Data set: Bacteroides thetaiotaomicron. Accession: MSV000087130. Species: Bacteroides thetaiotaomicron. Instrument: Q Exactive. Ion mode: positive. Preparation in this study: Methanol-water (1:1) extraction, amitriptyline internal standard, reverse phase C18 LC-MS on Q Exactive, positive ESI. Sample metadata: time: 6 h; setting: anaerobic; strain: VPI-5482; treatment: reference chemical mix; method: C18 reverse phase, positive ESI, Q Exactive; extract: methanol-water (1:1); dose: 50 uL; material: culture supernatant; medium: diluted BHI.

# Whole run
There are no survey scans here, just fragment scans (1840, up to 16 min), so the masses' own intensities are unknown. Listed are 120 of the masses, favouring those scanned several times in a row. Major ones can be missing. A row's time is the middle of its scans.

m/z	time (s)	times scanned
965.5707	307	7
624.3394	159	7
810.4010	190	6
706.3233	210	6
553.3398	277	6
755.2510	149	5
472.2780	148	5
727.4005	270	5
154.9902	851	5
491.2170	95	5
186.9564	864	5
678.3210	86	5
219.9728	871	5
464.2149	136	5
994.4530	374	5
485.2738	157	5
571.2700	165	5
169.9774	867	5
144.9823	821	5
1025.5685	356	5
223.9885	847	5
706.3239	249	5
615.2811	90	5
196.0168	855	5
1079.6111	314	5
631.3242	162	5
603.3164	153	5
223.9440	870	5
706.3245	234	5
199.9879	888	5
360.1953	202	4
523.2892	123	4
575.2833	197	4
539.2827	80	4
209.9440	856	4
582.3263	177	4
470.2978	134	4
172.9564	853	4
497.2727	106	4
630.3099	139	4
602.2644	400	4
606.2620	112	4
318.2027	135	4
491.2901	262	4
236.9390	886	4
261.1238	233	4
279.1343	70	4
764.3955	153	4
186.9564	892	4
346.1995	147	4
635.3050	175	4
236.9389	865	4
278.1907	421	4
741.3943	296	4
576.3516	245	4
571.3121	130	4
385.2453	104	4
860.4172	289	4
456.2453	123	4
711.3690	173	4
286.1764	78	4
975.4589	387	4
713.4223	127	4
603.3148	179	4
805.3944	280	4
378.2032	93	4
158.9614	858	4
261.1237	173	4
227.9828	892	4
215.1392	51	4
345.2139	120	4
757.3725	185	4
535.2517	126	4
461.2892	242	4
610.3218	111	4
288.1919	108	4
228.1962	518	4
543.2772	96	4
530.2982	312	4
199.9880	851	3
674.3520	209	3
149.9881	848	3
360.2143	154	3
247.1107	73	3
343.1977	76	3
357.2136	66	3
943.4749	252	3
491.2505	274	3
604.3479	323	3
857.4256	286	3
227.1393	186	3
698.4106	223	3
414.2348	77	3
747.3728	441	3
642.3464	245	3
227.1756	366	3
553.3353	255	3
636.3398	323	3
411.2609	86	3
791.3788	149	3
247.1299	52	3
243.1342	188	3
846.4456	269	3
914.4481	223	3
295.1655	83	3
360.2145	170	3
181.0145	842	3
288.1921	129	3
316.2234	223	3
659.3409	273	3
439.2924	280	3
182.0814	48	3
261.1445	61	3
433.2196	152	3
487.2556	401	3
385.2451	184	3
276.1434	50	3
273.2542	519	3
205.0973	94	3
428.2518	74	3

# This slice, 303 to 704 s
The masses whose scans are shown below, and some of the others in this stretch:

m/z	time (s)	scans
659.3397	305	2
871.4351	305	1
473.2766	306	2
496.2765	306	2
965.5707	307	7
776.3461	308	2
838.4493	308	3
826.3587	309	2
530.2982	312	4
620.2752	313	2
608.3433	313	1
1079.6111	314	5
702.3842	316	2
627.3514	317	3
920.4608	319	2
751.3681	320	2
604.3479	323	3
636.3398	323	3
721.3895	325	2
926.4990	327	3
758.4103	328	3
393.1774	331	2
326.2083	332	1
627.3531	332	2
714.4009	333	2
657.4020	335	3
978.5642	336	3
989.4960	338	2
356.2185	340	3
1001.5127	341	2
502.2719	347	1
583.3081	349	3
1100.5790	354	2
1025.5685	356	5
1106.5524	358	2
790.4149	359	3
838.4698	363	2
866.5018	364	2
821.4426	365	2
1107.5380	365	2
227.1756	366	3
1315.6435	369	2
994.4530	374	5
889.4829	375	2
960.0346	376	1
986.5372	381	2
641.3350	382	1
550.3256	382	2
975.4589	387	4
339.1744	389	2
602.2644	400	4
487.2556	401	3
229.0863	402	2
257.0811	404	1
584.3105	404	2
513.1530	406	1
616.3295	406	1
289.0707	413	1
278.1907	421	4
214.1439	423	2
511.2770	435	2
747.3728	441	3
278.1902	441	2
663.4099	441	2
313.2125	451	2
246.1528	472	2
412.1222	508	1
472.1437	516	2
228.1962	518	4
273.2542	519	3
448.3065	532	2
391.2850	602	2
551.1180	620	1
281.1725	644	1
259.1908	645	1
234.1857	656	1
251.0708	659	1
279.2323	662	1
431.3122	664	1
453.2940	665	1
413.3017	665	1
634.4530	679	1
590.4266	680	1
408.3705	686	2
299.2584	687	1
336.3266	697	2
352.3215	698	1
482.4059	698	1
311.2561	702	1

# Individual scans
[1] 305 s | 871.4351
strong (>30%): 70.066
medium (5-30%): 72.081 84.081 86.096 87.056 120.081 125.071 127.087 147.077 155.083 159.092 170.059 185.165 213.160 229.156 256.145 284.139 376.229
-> Best ion formula, uncertain: C40H59N10O12+.
Peak formulas, by exact mass: 284.139 C16H18N3O2+ | 256.145 C15H18N3O+ | 229.156 C11H21N2O3+ | 213.160 C11H21N2O2+ | 185.165 C10H21N2O+ | 170.059 C11H8NO+ | 159.092 C10H11N2+ | 155.083 C7H11N2O2+ | 147.077 C5H11N2O3+ | 127.087 C6H11N2O+ | 125.071 C6H9N2O+ | 120.081 C8H10N+ | 87.056 C3H7N2O+ | 86.096 C5H12N+ | 84.081 C5H10N+ | 72.081 C4H10N+ | 70.066 C4H8N+

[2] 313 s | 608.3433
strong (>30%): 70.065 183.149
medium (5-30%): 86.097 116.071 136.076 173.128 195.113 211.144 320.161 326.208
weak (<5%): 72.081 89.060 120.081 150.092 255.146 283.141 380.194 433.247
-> C28H46N7O8+; most likely C28H45N7O8 as [M+H]+. No structure assigned.
Peak formulas, by exact mass: 380.194 C17H26N5O5+ | 320.161 C16H22N3O4+ | 211.144 C11H19N2O2+ | 195.113 C10H15N2O2+ | 183.149 C10H19N2O+ | 173.128 C8H17N2O2+ | 136.076 C8H10NO+ | 116.071 C5H10NO2+ | 86.097 C5H12N+ | 72.081 C4H10N+ | 70.065 C4H8N+

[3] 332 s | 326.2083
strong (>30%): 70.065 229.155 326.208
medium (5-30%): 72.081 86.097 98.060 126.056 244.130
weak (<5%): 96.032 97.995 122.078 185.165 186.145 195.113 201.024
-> [M+H]+ of C16H27N3O4; a weak lead is Pro-Pro-Ile, CCC(C)C(NC(=O)C1CCCN1C(=O)C1CCCN1)C(=O)O or something close to it. Likely class: Polypeptides.
Peak formulas, by exact mass: 326.208 C16H28N3O4+ (precursor) | 244.130 C10H18N3O4+ | 229.155 C11H21N2O3+ | 195.113 C10H15N2O2+ | 126.056 C6H8NO2+ | 98.060 C5H8NO+ | 86.097 C5H12N+ | 72.081 C4H10N+ | 70.065 C4H8N+
Structure candidates for C16H27N3O4 [M+H]+, most likely first: Pro-Pro-Ile, CCC(C)C(NC(=O)C1CCCN1C(=O)C1CCCN1)C(=O)O: 10% | Pro-Pro-Leu, CC(C)CC(NC(=O)C1CCCN1C(=O)C1CCCN1)C(=O)O: 8% | none of these: 82%

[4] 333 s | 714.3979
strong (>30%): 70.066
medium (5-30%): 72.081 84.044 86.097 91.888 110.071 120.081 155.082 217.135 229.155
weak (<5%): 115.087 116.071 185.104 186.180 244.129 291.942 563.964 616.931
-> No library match. No formula scored well. Low-mass fragments fit 155.082 C7H11N2O2+, 120.081 C8H10N+, 110.071 C5H8N3+, 86.097 C5H12N+, 84.044 C4H6NO+, 72.081 C4H10N+, 70.066 C4H8N+.

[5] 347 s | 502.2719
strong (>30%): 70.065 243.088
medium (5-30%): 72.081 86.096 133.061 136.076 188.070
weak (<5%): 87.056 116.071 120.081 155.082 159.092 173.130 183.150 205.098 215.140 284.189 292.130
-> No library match. No formula scored well. Low-mass fragments fit 136.076 C8H10NO+, 86.096 C5H12N+, 72.081 C4H10N+, 70.065 C4H8N+.

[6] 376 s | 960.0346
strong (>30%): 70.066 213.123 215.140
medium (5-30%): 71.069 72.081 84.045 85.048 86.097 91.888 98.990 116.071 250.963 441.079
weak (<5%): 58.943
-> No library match. No formula scored well. Low-mass fragments fit 116.071 C5H10NO2+, 86.097 C5H12N+, 84.045 C4H6NO+, 72.081 C4H10N+, 70.066 C4H8N+.

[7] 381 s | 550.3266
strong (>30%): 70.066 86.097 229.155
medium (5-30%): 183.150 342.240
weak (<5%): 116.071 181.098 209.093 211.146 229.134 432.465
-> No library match. No formula scored well. Low-mass fragments fit 86.097 C5H12N+, 70.066 C4H8N+.

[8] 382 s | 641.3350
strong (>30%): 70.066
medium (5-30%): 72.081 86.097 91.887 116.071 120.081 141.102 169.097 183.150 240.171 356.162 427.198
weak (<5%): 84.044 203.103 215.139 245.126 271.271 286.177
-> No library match. No formula scored well. Low-mass fragments fit 169.097 C8H13N2O2+, 141.102 C7H13N2O+, 120.081 C8H10N+, 116.071 C5H10NO2+, 86.097 C5H12N+, 72.081 C4H10N+, 70.066 C4H8N+.

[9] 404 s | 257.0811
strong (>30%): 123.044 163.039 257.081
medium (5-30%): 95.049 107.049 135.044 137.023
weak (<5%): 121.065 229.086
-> Dihydrodaidzein, C15H12O4, [M+H]+, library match (level 2). SMILES O=C1c2ccc(O)cc2OCC1c1ccc(O)cc1.
Peak formulas, by exact mass: 257.081 C15H13O4+ (precursor) | 229.086 C14H13O3+ | 163.039 C9H7O3+ (piece *C1COc2cc(O)ccc2C1=O) | 137.023 C7H5O3+ | 135.044 C8H7O2+ | 123.044 C7H7O2+ | 121.065 C8H9O+ | 107.049 C7H7O+ | 95.049 C6H7O+ (piece *c1ccc(O)cc1)

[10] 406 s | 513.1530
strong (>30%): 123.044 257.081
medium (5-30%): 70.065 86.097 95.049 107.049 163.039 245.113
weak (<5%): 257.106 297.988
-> Elutes with scan 9, and together they fit one molecule, C15H12O4, as [M+H]+ there and [2M+H]+ here. Going by this scan only: The ion at 257.081 would be the monomer if this is a proton-bound dimer. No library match. No formula scored well. Low-mass fragments fit 123.044 C7H7O2+, 107.049 C7H7O+, 95.049 C6H7O+, 86.097 C5H12N+, 70.065 C4H8N+.

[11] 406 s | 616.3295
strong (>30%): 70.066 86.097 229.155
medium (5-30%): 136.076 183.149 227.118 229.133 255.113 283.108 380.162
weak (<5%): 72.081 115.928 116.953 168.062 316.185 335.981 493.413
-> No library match. No formula scored well. Low-mass fragments fit 136.076 C8H10NO+, 86.097 C5H12N+, 70.066 C4H8N+.

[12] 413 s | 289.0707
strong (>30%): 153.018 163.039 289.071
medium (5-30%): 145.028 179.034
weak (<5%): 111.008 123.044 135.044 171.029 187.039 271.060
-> [M+H]+ of C15H12O6; probably Eriodictyol, O=C1CC(c2ccc(O)c(O)c2)Oc2cc(O)cc(O)c21 or a near isomer. Likely class: Linear 1,3-diarylpropanoids.
Peak formulas, by exact mass: 289.071 C15H13O6+ (precursor) | 271.060 C15H11O5+ | 179.034 C9H7O4+ | 163.039 C9H7O3+ | 153.018 C7H5O4+ | 145.028 C9H5O2+ | 135.044 C8H7O2+ | 111.008 C5H3O3+
Structure candidates for C15H12O6 [M+H]+, most likely first: Eriodictyol, O=C1CC(c2ccc(O)c(O)c2)Oc2cc(O)cc(O)c21: 47% | 2',3,4,4',6'-pentahydroxychalcone, O=C(C=Cc1ccc(O)c(O)c1)c1c(O)cc(O)cc1O: 22% | none of these: 31%

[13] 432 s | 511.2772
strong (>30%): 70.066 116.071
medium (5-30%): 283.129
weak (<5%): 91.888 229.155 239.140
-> C24H39N4O8+; most likely C24H38N4O8 as [M+H]+. No structure assigned. A better scan would help confirm this.
Peak formulas, by exact mass: 283.129 C13H19N2O5+ | 116.071 C5H10NO2+ | 70.066 C4H8N+

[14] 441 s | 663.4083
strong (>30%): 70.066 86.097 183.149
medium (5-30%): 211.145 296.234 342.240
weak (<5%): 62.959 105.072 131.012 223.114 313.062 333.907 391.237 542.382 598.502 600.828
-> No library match. No formula scored well. Low-mass fragments fit 86.097 C5H12N+, 70.066 C4H8N+.

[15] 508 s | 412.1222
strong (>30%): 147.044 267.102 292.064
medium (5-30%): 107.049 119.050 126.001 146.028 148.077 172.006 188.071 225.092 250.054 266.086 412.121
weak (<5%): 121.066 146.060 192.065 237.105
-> C22H22NO5S+; most likely C22H21NO5S as [M+H]+. No structure assigned.
Peak formulas, by exact mass: 412.121 C22H22NO5S+ (precursor) | 292.064 C14H14NO4S+ | 267.102 C17H15O3+ | 266.086 C13H16NO3S+ | 250.054 C12H12NO3S+ | 225.092 C15H13O2+ | 188.071 C11H10NO2+ | 172.006 C6H6NO3S+ | 148.077 C9H10NO+ | 147.044 C9H7O2+ | 146.028 C5H8NO2S+ | 126.001 C5H4NOS+ | 119.050 C8H7O+ | 107.049 C7H7O+

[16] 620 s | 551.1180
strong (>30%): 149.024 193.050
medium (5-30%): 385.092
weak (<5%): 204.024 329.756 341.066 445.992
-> [M+H]+ of C28H22O12, probably O=C(O)c1ccc(C(=O)OCCOC(=O)c2ccc(C(=O)OCCOC(=O)c3ccc(C(=O)O)cc3)cc2)cc1. Likely class: Carboxylic acids and derivatives.
Peak formulas, by exact mass: 385.092 C20H17O8+ (piece *CCOC(=O)c1ccc(C(=O)OCCOC(=O)c2ccc(C(=O)O)cc2)cc1) | 193.050 C10H9O4+ (piece *CCOC(=O)c1ccc(C(=O)O)cc1) | 149.024 C8H5O3+ (piece *C(=O)c1ccc(C(=O)O)cc1)
Structure candidates for C28H22O12 [M+H]+, most likely first: O=C(O)c1ccc(C(=O)OCCOC(=O)c2ccc(C(=O)OCCOC(=O)c3ccc(C(=O)O)cc3)cc2)cc1: 74% | none of these: 26%

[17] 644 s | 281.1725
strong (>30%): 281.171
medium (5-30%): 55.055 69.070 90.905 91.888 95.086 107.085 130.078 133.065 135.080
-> Best ion formula, uncertain: C14H26NaO4+. A better scan would help confirm this.
Peak formulas, by exact mass: 281.171 C14H26NaO4+ (precursor) | 135.080 C9H11O+ | 133.065 C9H9O+ | 130.078 C10H10+• | 107.085 C8H11+ | 95.086 C7H11+ | 69.070 C5H9+ | 55.055 C4H7+

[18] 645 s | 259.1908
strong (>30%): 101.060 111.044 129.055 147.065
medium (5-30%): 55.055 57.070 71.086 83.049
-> [M+H]+ of C14H26O4; probably Mono(2-ethylhexyl) adipate, CCCCC(CC)COC(=O)CCCCC(=O)O or a near isomer.
Peak formulas, by exact mass: 147.065 C6H11O4+ | 129.055 C6H9O3+ | 111.044 C6H7O2+ | 101.060 C5H9O2+ | 83.049 C5H7O+ | 71.086 C5H11+ | 57.070 C4H9+ | 55.055 C4H7+
Structure candidates for C14H26O4 [M+H]+, most likely first: Mono(2-ethylhexyl) adipate, CCCCC(CC)COC(=O)CCCCC(=O)O: 40% | Diisobutyl adipate, CC(C)COC(=O)CCCCC(=O)OCC(C)C: 4% | none of these: 56%

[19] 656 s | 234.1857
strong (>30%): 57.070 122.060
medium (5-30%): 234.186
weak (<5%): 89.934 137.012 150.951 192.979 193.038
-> C15H24NO+; most likely C15H23NO as [M+H]+. No structure assigned.
Peak formulas, by exact mass: 234.186 C15H24NO+ (precursor) | 122.060 C7H8NO+ | 57.070 C4H9+

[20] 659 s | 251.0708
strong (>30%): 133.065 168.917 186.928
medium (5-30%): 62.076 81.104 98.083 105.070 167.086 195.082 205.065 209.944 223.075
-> Best ion formula, uncertain: C16H11O3+. Some main peaks are unassigned, so the spectrum may be mixed.

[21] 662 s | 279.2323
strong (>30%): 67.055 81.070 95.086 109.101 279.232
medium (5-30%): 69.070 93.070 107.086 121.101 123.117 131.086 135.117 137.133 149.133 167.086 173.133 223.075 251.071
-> Ion formula C18H31O2+; adduct and structure open.
Peak formulas, by exact mass: 279.232 C18H31O2+ (precursor) | 149.133 C11H17+ | 137.133 C10H17+ | 135.117 C10H15+ | 131.086 C10H11+ | 123.117 C9H15+ | 121.101 C9H13+ | 109.101 C8H13+ | 107.086 C8H11+ | 95.086 C7H11+ | 93.070 C7H9+ | 81.070 C6H9+ | 69.070 C5H9+ | 67.055 C5H7+

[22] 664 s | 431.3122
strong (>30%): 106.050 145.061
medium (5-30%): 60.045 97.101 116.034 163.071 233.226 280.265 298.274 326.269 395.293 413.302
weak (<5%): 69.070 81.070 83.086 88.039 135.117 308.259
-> C22H43N2O6+; most likely C22H42N2O6 as [M+H]+. No structure assigned. Likely class: Carboxylic acids and derivatives.
Peak formulas, by exact mass: 413.302 C22H41N2O5+ | 326.269 C19H36NO3+ | 298.274 C18H36NO2+ | 280.265 C18H34NO+ | 233.226 C17H29+ | 163.071 C5H11N2O4+ | 145.061 C5H9N2O3+ | 116.034 C4H6NO3+ | 106.050 C3H8NO3+ | 97.101 C7H13+ | 60.045 C2H6NO+

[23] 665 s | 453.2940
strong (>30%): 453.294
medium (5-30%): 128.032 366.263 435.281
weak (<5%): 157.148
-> Comes out with scan 22, and together they fit one molecule, C22H42N2O6, as [M+H]+ there and [M+Na]+ here. So this ion is probably C22H42N2NaO6+.
Peak formulas, by exact mass: 453.294 C22H42N2NaO6+ (precursor) | 366.263 C19H37NNaO4+ | 128.032 C3H7NNaO3+
Structure candidates for C22H42N2O6 [M+Na]+, most likely first: N-3-hydroxy-13-methyl-hexadecanoyl glycyl-serine, CC(C)CCCCCCCCCCCC(O)CC(=O)NCC(=O)NC(CO)C(=O)O: 9% | CCCCCCCCCCCCCCCC(=O)NC(CO)C(=O)NC(CO)C(=O)O (in silico): 4% | none of these: 87%

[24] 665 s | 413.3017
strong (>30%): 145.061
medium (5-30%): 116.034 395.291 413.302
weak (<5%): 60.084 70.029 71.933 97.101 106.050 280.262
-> Elutes with scan 22, and the two masses fit one molecule, C22H42N2O6, as [M+H]+ there and [M+H-H2O]+ here. That would make the ion C22H41N2O5+.
Peak formulas, by exact mass: 413.302 C22H41N2O5+ (precursor) | 395.291 C22H39N2O4+ | 145.061 C5H9N2O3+ | 116.034 C4H6NO3+ | 106.050 C3H8NO3+ | 97.101 C7H13+

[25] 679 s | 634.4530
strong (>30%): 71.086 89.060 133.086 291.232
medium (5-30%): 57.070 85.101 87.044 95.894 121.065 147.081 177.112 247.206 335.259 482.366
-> [M+NH4]+ of Nonoxynol-9 (C33H60O10); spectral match. C(CCCC)CCCCc1ccc(OCCOCCOCCOCCOCCOCCOCCOCCOCCO)cc1. Belongs to Phenol ethers.
Peak formulas, by exact mass: 335.259 C21H35O3+ (piece *CCOCCOCCOc1ccc(CCCCCCCCC)cc1) | 291.232 C19H31O2+ (piece *CCOCCOc1ccc(CCCCCCCCC)cc1) | 247.206 C17H27O+ (piece *CCOc1ccc(CCCCCCCCC)cc1) | 177.112 C8H17O4+ (piece *CCOCCOCCOCCO) | 147.081 C10H11O+ | 133.086 C6H13O3+ (piece *CCOCCOCCO) | 121.065 C8H9O+ | 89.060 C4H9O2+ (piece *CCOCCO) | 87.044 C4H7O2+ | 85.101 C6H13+ (piece *CCCCCC) | 71.086 C5H11+ (piece *CCCCC) | 57.070 C4H9+ (piece *CCCC)

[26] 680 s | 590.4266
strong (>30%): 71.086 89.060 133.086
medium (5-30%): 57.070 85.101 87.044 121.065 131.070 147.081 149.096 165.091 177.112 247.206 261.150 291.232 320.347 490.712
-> C31H60NO9+; most likely C31H56O9 as [M+NH4]+. No structure assigned. Likely class: Phenol ethers.
Peak formulas, by exact mass: 291.232 C19H31O2+ | 247.206 C17H27O+ | 165.091 C10H13O2+ | 149.096 C10H13O+ | 147.081 C10H11O+ | 131.070 C6H11O3+ | 121.065 C8H9O+ | 87.044 C4H7O2+ | 85.101 C6H13+ | 71.086 C5H11+ | 57.070 C4H9+
Structure candidates for C31H56O9 [M+NH4]+, most likely first: CCCCCCCCCc1ccc(OCCOCCOCCOCCOCCOCCOCCOCCO)cc1: 42% | CCCCCCC(C)(C)c1ccc(OCCOCCOCCOCCOCCOCCOCCOCCO)cc1: 7% | CCC(C)CCC(CC)c1ccc(OCCOCCOCCOCCOCCOCCOCCOCCO)cc1: 3% | none of these: 48%

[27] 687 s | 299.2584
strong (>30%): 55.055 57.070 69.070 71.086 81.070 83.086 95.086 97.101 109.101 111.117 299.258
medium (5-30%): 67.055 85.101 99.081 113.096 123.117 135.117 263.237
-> Ion formula C18H35O3+; adduct and structure open.
Peak formulas, by exact mass: 299.258 C18H35O3+ (precursor) | 263.237 C18H31O+ | 135.117 C10H15+ | 123.117 C9H15+ | 113.096 C7H13O+ | 111.117 C8H15+ | 109.101 C8H13+ | 99.081 C6H11O+ | 97.101 C7H13+ | 95.086 C7H11+ | 85.101 C6H13+ | 83.086 C6H11+ | 81.070 C6H9+ | 71.086 C5H11+ | 69.070 C5H9+ | 67.055 C5H7+ | 57.070 C4H9+ | 55.055 C4H7+

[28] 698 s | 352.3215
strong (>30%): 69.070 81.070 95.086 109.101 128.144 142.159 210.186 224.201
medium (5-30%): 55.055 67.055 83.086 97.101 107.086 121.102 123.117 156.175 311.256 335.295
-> Ion formula C22H42NO2+; adduct and structure open.
Peak formulas, by exact mass: 335.295 C22H39O2+ | 224.201 C14H26NO+ | 210.186 C13H24NO+ | 156.175 C10H22N+ | 123.117 C9H15+ | 121.102 C9H13+ | 109.101 C8H13+ | 107.086 C8H11+ | 97.101 C7H13+ | 95.086 C7H11+ | 83.086 C6H11+ | 81.070 C6H9+ | 69.070 C5H9+ | 67.055 C5H7+ | 55.055 C4H7+

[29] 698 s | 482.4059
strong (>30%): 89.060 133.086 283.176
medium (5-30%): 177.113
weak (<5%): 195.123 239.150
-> C25H56NO7+; most likely C25H52O7 as [M+NH4]+. No structure assigned. Likely class: Organooxygen compounds.
Peak formulas, by exact mass: 283.176 C12H27O7+
Structure candidates for C25H52O7 [M+NH4]+, most likely first: CCCCCCCCCCCCCOCCOCCOCCOCCOCCOCCO: 28% | CCCCCCCCCCCC(C)OCCOCCOCCOCCOCCOCCO (in silico): 6% | none of these: 66%

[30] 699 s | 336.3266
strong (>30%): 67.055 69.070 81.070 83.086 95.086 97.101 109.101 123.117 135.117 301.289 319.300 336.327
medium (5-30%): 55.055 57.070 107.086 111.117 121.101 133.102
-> Ion formula C22H42NO+; adduct and structure open.
Peak formulas, by exact mass: 336.327 C22H42NO+ (precursor) | 319.300 C22H39O+ | 301.289 C22H37+ | 135.117 C10H15+ | 133.102 C10H13+ | 123.117 C9H15+ | 121.101 C9H13+ | 111.117 C8H15+ | 109.101 C8H13+ | 107.086 C8H11+ | 97.101 C7H13+ | 95.086 C7H11+ | 83.086 C6H11+ | 81.070 C6H9+ | 69.070 C5H9+ | 67.055 C5H7+ | 57.070 C4H9+ | 55.055 C4H7+

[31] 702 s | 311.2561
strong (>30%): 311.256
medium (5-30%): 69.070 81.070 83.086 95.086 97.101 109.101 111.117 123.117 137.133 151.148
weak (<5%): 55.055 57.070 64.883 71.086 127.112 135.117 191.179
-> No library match. No formula scored well. Low-mass fragments fit 123.117 C9H15+, 111.117 C8H15+, 109.101 C8H13+, 97.101 C7H13+, 95.086 C7H11+, 83.086 C6H11+, 81.070 C6H9+, 71.086 C5H11+, 69.070 C5H9+, 57.070 C4H9+, 55.055 C4H7+.

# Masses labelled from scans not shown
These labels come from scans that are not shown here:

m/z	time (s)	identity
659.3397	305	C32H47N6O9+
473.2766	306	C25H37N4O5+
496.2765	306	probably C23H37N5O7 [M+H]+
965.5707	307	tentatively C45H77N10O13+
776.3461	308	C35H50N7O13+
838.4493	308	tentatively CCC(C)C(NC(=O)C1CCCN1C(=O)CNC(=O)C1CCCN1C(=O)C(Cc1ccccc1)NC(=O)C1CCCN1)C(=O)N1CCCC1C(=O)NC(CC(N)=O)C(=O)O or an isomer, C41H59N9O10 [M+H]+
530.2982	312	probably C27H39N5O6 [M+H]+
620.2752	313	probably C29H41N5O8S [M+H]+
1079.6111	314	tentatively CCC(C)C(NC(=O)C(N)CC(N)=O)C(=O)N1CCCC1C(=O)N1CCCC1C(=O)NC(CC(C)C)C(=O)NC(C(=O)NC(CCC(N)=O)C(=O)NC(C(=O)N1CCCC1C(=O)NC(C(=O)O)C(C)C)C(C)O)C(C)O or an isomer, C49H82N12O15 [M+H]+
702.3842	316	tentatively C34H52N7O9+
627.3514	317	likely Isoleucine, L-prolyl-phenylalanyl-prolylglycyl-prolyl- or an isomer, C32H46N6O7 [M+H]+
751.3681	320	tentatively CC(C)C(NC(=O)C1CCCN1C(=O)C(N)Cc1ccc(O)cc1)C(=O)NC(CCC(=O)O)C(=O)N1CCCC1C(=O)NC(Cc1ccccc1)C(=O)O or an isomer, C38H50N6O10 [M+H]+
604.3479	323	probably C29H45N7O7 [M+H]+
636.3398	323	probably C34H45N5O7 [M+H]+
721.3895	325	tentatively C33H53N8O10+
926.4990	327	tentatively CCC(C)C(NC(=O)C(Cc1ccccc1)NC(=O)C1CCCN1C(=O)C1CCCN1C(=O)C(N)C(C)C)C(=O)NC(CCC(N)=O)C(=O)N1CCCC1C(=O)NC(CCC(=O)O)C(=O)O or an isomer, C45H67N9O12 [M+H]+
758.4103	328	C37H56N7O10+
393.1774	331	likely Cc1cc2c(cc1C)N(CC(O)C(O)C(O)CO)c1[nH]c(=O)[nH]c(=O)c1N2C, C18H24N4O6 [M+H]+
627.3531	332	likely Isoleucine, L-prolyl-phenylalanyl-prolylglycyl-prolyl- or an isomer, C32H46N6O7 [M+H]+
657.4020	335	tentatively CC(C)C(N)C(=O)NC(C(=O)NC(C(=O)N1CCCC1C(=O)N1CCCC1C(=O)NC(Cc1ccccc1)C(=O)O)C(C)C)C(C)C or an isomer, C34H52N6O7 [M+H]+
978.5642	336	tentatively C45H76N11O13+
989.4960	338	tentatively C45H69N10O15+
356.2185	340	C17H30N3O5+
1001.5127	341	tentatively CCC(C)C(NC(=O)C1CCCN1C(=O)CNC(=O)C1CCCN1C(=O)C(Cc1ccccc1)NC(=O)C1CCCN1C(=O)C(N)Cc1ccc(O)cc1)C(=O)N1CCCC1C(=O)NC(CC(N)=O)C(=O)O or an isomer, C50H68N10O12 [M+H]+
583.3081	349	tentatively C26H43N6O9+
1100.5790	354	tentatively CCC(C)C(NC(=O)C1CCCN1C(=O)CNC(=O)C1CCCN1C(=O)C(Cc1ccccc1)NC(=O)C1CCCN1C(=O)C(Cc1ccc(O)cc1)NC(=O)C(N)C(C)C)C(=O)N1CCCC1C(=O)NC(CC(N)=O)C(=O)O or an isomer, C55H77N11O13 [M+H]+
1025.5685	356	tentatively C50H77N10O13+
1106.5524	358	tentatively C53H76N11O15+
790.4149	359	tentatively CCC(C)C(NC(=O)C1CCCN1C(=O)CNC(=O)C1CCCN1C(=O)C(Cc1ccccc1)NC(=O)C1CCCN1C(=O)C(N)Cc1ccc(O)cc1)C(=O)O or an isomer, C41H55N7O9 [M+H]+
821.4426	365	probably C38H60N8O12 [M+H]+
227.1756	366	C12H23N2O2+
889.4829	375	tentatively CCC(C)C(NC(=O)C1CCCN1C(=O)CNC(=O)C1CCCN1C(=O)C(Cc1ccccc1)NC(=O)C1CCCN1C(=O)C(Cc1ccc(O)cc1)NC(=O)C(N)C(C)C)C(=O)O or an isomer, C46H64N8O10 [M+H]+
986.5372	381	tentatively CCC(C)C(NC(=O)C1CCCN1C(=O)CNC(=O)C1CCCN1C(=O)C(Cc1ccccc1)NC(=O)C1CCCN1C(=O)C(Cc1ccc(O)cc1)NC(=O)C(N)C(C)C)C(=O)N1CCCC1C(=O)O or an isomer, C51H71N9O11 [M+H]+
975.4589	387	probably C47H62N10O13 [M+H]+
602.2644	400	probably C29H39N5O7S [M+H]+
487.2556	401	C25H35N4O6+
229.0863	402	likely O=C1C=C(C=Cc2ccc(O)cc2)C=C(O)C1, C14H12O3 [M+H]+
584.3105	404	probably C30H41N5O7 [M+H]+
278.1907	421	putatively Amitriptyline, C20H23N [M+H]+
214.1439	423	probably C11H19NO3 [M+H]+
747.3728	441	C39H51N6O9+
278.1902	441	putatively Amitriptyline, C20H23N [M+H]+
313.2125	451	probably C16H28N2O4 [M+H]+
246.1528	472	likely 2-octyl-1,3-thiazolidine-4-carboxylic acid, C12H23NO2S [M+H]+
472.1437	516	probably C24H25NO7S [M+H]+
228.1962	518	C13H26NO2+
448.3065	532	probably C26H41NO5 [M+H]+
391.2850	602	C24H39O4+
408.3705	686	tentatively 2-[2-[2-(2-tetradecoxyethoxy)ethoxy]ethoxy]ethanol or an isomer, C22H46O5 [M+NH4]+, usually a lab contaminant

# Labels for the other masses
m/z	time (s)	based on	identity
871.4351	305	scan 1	tentatively C40H59N10O12+
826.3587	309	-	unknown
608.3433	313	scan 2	probably C28H45N7O8 [M+H]+
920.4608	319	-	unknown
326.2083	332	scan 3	tentatively Pro-Pro-Ile or an isomer, C16H27N3O4 [M+H]+
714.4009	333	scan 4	unknown
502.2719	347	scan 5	unknown
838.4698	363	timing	probably [M+NH4]+ of the molecule that gives 821.4426 (C38H60N8O12)
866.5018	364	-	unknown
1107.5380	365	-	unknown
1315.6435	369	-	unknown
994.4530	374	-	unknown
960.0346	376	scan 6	unknown
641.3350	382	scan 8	unknown
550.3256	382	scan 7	unknown
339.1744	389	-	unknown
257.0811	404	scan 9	putatively Dihydrodaidzein, C15H12O4 [M+H]+
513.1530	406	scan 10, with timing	probably [2M+H]+ of the molecule that gives 257.0811 (putatively Dihydrodaidzein)
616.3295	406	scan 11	unknown
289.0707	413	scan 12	likely Eriodictyol or an isomer, C15H12O6 [M+H]+
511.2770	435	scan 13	probably C24H38N4O8 [M+H]+
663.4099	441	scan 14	unknown
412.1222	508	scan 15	probably C22H21NO5S [M+H]+
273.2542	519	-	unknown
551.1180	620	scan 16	likely O=C(O)c1ccc(C(=O)OCCOC(=O)c2ccc(C(=O)OCCOC(=O)c3ccc(C(=O)O)cc3)cc2)cc1, C28H22O12 [M+H]+, usually a lab contaminant
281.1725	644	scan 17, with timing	probably [M+Na]+ of the molecule that gives 259.1908 (likely Mono(2-ethylhexyl) adipate or an isomer), usually a lab contaminant
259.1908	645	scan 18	likely Mono(2-ethylhexyl) adipate or an isomer, C14H26O4 [M+H]+, usually a lab contaminant
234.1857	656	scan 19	probably C15H23NO [M+H]+
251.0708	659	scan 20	tentatively C16H11O3+ (the spectrum may be mixed)
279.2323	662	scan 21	C18H31O2+
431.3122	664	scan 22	probably C22H42N2O6 [M+H]+
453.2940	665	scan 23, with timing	probably [M+Na]+ of the molecule that gives 431.3122 (C22H42N2O6)
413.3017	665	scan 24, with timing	probably [M+H-H2O]+ of the molecule that gives 431.3122 (C22H42N2O6)
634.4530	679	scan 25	putatively Nonoxynol-9, C33H60O10 [M+NH4]+, usually a lab contaminant
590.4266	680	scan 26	probably C31H56O9 [M+NH4]+
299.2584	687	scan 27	C18H35O3+
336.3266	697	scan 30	C22H42NO+
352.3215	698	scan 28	C22H42NO2+
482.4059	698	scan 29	probably C25H52O7 [M+NH4]+, in a PEG-type series, so probably a contaminant
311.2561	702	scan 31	unknown

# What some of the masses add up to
- At 365 s, 2 masses probably come from one molecule, C38H60N8O12: 821.4426 [M+H]+ and 838.4698 [M+NH4]+.
- At 404 s, 2 masses probably come from one molecule, putatively Dihydrodaidzein (C15H12O4): 257.0811 [M+H]+ and 513.1530 [2M+H]+.
- At 645 s, 2 masses probably come from one molecule, likely Mono(2-ethylhexyl) adipate or an isomer (C14H26O4), usually a lab contaminant: 259.1908 [M+H]+ and 281.1725 [M+Na]+.
- At 664 s, 3 masses probably come from one molecule, C22H42N2O6: 431.3122 [M+H]+, 453.2940 [M+Na]+ and 413.3017 [M+H-H2O]+.